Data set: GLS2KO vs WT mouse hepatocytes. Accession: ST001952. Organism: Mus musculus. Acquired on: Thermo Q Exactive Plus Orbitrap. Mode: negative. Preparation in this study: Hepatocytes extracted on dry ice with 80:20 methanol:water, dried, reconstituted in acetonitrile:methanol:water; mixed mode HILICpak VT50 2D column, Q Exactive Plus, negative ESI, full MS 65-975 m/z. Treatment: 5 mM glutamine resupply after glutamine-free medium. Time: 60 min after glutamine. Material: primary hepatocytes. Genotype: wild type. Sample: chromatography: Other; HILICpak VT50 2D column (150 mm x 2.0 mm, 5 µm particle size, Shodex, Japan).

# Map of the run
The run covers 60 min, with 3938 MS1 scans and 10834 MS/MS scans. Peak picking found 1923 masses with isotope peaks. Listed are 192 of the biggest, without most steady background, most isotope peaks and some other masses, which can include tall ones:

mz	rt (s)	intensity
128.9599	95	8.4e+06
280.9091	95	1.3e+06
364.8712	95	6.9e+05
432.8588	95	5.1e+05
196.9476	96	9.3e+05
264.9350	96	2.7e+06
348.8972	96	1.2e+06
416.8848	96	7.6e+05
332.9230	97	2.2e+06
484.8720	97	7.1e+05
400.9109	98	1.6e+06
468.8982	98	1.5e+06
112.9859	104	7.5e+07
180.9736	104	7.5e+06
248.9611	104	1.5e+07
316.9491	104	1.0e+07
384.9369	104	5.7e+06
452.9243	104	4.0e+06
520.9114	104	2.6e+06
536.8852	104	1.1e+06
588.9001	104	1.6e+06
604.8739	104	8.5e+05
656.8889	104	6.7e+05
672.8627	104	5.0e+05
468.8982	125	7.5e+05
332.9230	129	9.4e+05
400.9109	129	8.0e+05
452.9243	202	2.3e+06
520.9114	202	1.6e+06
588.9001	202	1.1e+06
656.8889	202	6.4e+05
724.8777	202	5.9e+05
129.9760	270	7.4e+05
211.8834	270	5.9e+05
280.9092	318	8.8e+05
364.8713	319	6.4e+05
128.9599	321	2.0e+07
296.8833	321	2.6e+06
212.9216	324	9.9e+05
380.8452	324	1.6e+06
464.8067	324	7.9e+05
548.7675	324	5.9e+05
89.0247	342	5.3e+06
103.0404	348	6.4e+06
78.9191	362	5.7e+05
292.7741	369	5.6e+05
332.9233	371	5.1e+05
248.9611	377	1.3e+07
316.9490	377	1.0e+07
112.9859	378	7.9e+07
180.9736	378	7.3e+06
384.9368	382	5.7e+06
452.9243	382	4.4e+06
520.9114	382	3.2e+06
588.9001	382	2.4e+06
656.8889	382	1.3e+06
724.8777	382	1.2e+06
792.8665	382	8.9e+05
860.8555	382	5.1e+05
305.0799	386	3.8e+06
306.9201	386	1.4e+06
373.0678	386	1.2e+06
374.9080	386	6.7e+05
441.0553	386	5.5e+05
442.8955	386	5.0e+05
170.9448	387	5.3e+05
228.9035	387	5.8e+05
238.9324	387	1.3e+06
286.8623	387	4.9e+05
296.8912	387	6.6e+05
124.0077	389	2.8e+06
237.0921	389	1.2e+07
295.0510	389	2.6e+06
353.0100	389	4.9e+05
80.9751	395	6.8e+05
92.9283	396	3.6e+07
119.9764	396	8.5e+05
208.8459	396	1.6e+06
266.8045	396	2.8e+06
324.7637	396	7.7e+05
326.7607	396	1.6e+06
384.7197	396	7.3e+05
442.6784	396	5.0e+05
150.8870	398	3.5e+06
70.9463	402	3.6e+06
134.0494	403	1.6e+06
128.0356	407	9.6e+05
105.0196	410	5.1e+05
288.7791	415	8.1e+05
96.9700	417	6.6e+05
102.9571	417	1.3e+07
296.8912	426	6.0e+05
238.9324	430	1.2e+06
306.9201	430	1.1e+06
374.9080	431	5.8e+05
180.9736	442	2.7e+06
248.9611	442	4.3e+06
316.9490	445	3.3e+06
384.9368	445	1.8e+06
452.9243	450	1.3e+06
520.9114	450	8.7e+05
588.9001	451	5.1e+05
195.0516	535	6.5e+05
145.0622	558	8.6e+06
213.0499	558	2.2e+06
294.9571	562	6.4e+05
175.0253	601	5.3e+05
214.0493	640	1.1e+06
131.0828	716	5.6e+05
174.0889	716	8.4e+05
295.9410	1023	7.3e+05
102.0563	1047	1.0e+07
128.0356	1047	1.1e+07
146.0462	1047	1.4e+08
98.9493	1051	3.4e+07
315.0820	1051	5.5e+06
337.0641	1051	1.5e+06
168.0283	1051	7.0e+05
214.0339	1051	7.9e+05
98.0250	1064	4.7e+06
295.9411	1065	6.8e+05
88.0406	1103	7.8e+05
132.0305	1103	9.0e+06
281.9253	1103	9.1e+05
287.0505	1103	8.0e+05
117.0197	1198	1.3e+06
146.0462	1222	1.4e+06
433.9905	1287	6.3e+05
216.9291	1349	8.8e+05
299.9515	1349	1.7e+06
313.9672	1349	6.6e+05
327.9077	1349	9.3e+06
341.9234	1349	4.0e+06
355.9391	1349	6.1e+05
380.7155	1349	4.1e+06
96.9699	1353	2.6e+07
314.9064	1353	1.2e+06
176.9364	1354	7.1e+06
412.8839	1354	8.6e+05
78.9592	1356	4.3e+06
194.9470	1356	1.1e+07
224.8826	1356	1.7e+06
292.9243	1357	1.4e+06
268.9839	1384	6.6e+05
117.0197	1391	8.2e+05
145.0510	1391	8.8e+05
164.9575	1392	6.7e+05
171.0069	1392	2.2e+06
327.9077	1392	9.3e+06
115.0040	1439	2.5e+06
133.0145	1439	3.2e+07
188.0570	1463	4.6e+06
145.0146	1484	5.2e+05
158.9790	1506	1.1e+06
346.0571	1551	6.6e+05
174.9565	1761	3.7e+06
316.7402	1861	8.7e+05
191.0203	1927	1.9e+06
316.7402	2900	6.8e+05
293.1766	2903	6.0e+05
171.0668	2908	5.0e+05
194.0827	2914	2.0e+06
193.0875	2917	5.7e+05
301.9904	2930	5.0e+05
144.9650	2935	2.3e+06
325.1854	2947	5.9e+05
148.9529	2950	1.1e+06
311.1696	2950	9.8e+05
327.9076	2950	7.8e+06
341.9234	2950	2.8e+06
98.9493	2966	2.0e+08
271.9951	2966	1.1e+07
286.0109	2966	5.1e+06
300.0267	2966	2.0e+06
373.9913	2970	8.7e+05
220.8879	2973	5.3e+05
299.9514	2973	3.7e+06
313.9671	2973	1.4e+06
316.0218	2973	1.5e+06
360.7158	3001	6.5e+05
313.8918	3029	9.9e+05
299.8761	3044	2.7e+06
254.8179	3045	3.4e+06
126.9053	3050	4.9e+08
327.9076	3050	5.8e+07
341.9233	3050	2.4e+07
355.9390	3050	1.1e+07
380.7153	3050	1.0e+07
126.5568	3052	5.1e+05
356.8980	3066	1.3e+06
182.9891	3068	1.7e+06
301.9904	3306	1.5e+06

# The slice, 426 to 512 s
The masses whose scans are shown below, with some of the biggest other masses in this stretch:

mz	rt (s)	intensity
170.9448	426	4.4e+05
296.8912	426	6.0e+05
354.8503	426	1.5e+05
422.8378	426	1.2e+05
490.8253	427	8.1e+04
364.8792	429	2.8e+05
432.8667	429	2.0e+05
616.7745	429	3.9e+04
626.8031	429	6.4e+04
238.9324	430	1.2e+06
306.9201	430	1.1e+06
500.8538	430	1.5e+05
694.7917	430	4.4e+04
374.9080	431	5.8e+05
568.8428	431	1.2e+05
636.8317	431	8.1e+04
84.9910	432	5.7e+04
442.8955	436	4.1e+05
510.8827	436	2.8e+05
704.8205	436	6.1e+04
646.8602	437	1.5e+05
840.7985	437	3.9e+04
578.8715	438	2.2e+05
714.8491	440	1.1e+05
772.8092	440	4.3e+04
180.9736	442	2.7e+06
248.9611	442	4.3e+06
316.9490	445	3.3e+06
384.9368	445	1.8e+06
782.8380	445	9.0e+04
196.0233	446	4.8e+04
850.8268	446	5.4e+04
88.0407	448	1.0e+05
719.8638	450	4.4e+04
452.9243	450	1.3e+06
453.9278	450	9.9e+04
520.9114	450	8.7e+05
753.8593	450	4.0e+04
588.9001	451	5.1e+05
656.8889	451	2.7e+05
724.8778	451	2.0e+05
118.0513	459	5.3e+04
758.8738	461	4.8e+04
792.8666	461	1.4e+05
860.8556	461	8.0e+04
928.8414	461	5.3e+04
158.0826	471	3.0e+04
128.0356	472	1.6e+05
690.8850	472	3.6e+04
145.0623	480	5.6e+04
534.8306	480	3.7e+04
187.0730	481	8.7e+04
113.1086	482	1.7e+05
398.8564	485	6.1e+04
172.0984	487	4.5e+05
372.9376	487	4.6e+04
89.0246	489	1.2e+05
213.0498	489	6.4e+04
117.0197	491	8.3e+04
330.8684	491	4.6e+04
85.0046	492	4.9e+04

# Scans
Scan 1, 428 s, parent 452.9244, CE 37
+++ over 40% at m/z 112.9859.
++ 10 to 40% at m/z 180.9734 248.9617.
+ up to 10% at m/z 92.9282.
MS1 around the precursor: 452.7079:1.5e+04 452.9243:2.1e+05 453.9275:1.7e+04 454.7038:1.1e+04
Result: Reads as inorganic or metal-containing ion. (p = 0.80)

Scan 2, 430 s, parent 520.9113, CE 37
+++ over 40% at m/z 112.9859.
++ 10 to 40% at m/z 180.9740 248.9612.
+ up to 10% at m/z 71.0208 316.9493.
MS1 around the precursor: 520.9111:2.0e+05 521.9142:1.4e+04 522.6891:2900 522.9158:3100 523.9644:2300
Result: Reads as inorganic or metal-containing ion. (p = 0.80)

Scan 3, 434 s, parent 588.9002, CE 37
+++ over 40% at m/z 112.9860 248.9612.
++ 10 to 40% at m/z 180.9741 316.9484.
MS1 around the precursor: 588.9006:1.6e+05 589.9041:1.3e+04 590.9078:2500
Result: Reads as inorganic or metal-containing ion. (p = 0.80)

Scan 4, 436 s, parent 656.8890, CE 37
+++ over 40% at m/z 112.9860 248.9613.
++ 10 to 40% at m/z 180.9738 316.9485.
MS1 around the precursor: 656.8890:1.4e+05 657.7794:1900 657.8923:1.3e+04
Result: Reads as inorganic or metal-containing ion. (p = 0.80)

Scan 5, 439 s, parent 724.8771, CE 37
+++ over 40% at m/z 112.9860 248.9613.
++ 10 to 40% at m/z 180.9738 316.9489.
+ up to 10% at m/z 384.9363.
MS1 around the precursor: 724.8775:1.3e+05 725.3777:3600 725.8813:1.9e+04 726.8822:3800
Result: Reads as salt cluster ion (C11H7O18F6Na8-). (p = 0.87)

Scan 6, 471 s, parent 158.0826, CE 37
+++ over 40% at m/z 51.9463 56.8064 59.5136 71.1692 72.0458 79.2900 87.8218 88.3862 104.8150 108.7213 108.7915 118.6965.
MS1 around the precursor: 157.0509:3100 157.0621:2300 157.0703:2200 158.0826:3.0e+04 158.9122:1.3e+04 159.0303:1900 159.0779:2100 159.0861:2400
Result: Ion formula probably C7H12NO3-. This scan alone may not settle the call. Some main peaks are unassigned, so the spectrum may be mixed.

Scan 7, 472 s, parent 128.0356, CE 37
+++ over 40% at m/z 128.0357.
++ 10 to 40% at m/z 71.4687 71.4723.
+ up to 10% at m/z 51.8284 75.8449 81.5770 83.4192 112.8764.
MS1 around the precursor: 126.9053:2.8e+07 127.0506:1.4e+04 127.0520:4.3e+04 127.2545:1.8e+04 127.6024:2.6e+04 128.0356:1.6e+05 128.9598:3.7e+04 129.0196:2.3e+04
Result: Ion formula C5H6NO3-; adduct and structure open. This scan alone may not settle the call.

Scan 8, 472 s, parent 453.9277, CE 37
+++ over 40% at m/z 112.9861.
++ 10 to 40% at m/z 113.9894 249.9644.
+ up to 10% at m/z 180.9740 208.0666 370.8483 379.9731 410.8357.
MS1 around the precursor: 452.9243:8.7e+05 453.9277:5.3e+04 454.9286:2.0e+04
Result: Reads as inorganic or metal-containing ion. (p = 0.80)

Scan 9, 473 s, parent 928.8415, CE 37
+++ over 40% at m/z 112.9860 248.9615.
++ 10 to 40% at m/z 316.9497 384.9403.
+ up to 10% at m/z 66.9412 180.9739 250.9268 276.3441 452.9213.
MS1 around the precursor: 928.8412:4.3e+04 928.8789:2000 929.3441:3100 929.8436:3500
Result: Reads as salt cluster ion (C14H10O24F6Na11-). (p = 0.85)

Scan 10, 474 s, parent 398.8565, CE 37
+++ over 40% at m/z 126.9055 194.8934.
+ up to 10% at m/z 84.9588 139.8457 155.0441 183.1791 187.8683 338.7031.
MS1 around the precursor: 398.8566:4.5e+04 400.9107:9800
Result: Reads as inorganic or metal-containing ion. (p = 0.65)

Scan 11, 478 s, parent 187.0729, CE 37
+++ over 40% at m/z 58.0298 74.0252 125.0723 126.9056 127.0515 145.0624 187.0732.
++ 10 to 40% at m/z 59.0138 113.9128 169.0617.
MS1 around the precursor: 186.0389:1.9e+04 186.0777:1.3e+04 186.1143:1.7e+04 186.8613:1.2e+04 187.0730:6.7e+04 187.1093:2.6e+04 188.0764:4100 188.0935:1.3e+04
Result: Tentative: Aceglutamide (C7H12N2O4, [M-H]-), CC(=O)NC(CCC(N)=O)C(=O)O, or a close isomer.
Peaks:
58.0298 C2H4NO- (loss of C5H7NO3)
74.0252 C2H4NO2- (loss of C5H7NO2)
125.0723 C6H9N2O- (loss of CH2O3)
127.0515 C5H7N2O2- (loss of C2H4O2)
145.0624 C5H9N2O3- (loss of C2H2O)
169.0617 C7H9N2O3- (loss of H2O)
187.0732 precursor

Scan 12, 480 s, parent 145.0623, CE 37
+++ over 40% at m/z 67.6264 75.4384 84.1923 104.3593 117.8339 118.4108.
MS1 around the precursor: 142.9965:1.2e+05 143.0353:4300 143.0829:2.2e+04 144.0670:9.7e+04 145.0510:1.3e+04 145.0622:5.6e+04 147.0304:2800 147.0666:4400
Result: Ion formula C5H9N2O3-; adduct and structure open. This scan alone may not settle the call. Some main peaks are unassigned, so the spectrum may be mixed.

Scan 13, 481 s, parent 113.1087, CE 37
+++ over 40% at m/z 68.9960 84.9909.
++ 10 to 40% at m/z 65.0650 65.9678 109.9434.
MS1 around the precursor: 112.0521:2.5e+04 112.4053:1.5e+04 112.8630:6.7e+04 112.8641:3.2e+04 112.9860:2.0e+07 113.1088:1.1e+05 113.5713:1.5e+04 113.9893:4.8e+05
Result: Ion formula probably C6H13N2-. Some main peaks are unassigned, so the spectrum may be mixed. The spectrum may be mixed.

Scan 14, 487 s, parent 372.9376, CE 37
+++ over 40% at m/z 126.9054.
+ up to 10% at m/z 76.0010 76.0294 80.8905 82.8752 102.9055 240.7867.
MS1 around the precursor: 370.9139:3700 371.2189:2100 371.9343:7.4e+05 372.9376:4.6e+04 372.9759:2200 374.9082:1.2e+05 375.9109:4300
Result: Reads as inorganic or metal-containing ion. (p = 0.65)

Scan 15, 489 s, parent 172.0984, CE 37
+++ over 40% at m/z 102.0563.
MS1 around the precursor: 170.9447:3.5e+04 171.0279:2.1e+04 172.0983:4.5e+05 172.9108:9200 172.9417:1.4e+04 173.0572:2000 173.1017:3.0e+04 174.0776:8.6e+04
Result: Likely formula C8H15NO3 ([M-H]-, ion C8H14NO3-). This scan alone may not settle the call. (p = 0.91).
Peaks:
102.0563 C4H8NO2- (loss of C4H6O)

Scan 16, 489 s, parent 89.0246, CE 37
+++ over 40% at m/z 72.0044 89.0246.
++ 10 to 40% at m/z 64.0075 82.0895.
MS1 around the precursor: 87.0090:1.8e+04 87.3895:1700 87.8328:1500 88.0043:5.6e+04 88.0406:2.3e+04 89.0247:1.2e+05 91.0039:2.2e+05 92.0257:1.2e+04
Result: Ion formula C3H5O3-; adduct and structure open.

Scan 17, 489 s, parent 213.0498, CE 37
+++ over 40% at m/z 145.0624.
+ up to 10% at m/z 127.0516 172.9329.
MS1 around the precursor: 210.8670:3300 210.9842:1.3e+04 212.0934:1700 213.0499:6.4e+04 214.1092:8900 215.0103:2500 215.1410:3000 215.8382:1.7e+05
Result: Likely Glutamine, NC(=O)CCC(N)C(=O)O (C5H10N2O3, [M-H+HCOONa]-). Another ion of the same compound would help confirm this. (p = 0.71).
Peaks:
127.0516 C5H7N2O2- from *C(=O)C(N)CCC(N)=O
145.0624 C5H9N2O3- (loss of CHNaO2)

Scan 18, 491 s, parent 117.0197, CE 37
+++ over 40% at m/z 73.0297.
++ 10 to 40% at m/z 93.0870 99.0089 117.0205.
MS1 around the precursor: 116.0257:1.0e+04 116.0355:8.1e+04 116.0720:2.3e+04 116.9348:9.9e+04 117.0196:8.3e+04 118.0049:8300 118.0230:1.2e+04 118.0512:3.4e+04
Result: Ion formula C4H5O4-; adduct and structure open. (p = 1.00).
Peaks:
73.0297 C3H5O2- (loss of CO2)
99.0089 C4H3O3- (loss of H2O)
117.0205 precursor

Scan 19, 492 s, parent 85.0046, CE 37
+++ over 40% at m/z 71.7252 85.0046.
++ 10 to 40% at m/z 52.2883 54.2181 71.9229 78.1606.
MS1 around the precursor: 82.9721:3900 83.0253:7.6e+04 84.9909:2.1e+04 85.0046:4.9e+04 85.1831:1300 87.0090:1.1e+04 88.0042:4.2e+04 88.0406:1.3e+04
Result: Ion formula C2HN2O2-; adduct and structure open. This scan alone may not settle the call. Some main peaks are unassigned, so the spectrum may be mixed.

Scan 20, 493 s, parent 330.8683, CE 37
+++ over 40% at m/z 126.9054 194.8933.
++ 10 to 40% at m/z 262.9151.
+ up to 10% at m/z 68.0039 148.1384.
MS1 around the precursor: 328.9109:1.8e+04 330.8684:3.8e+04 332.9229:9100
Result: Reads as inorganic or metal-containing ion. (p = 0.65)

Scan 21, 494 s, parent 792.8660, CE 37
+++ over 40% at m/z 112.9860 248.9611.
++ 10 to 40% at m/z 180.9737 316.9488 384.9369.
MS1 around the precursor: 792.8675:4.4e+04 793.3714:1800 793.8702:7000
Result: Reads as salt cluster ion (C12H8O20F6Na9-). (p = 0.64)

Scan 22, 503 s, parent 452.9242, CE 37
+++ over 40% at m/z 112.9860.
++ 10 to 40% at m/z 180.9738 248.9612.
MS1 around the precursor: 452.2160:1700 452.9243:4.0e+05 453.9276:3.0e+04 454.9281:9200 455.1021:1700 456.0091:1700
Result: Reads as inorganic or metal-containing ion. (p = 0.80)

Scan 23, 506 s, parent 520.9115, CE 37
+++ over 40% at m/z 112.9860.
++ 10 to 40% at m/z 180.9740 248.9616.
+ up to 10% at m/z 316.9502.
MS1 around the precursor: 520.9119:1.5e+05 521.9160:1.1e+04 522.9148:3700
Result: Reads as inorganic or metal-containing ion. (p = 0.80)

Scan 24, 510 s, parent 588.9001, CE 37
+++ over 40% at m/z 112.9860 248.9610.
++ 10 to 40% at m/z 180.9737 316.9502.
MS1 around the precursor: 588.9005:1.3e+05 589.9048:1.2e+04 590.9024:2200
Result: Reads as inorganic or metal-containing ion. (p = 0.80)

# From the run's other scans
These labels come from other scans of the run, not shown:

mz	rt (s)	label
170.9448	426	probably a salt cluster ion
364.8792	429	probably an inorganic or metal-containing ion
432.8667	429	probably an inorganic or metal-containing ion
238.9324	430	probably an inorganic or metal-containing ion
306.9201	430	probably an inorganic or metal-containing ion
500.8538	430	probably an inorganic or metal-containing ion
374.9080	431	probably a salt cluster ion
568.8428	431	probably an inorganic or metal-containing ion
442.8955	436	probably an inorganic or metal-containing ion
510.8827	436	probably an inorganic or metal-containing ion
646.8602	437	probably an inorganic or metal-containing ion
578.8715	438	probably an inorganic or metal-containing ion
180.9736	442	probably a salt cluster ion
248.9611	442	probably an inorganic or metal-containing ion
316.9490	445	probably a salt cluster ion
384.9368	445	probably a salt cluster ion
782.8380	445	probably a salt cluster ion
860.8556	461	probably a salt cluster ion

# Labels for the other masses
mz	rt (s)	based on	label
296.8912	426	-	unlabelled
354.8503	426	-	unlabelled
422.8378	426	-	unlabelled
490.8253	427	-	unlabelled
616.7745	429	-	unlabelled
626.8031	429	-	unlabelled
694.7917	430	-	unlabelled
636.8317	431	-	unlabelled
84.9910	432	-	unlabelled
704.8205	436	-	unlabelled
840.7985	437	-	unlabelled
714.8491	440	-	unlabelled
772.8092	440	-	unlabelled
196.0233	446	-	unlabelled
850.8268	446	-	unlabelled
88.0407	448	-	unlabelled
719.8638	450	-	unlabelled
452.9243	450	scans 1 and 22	probably an inorganic or metal-containing ion
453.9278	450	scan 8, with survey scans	probably an isotope peak of 452.9243
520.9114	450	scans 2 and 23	probably an inorganic or metal-containing ion
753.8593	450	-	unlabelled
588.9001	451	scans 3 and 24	probably an inorganic or metal-containing ion
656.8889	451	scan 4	probably an inorganic or metal-containing ion
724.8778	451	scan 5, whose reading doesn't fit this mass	unlabelled
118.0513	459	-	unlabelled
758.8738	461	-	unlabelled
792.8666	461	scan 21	probably a salt cluster ion
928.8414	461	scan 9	probably a salt cluster ion
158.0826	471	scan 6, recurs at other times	tentatively C7H12NO3- (the spectrum may be mixed) (perhaps background, or a peak's tail)
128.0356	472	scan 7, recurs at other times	probably C5H6NO3- (perhaps background, or a peak's tail)
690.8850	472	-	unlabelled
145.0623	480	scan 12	probably C5H9N2O3- (the spectrum may be mixed)
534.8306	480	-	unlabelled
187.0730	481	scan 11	tentatively Aceglutamide or an isomer, C7H12N2O4 [M-H]-
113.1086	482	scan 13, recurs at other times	tentatively C6H13N2- (the spectrum may be mixed) (perhaps background, or a peak's tail)
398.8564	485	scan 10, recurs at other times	probably an inorganic or metal-containing ion (perhaps background, or a peak's tail)
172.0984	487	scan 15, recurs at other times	probably C8H15NO3 [M-H]- (perhaps background, or a peak's tail)
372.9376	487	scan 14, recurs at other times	probably an inorganic or metal-containing ion (perhaps background, or a peak's tail)
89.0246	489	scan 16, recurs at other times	probably C3H5O3- (perhaps background, or a peak's tail)
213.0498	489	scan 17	likely Glutamine, C5H10N2O3 [M-H+HCOONa]-
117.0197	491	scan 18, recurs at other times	C4H5O4- (perhaps background, or a peak's tail)
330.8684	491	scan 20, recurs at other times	probably an inorganic or metal-containing ion (perhaps background, or a peak's tail)
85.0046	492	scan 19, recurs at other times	probably C2HN2O2- (the spectrum may be mixed) (perhaps background, or a peak's tail)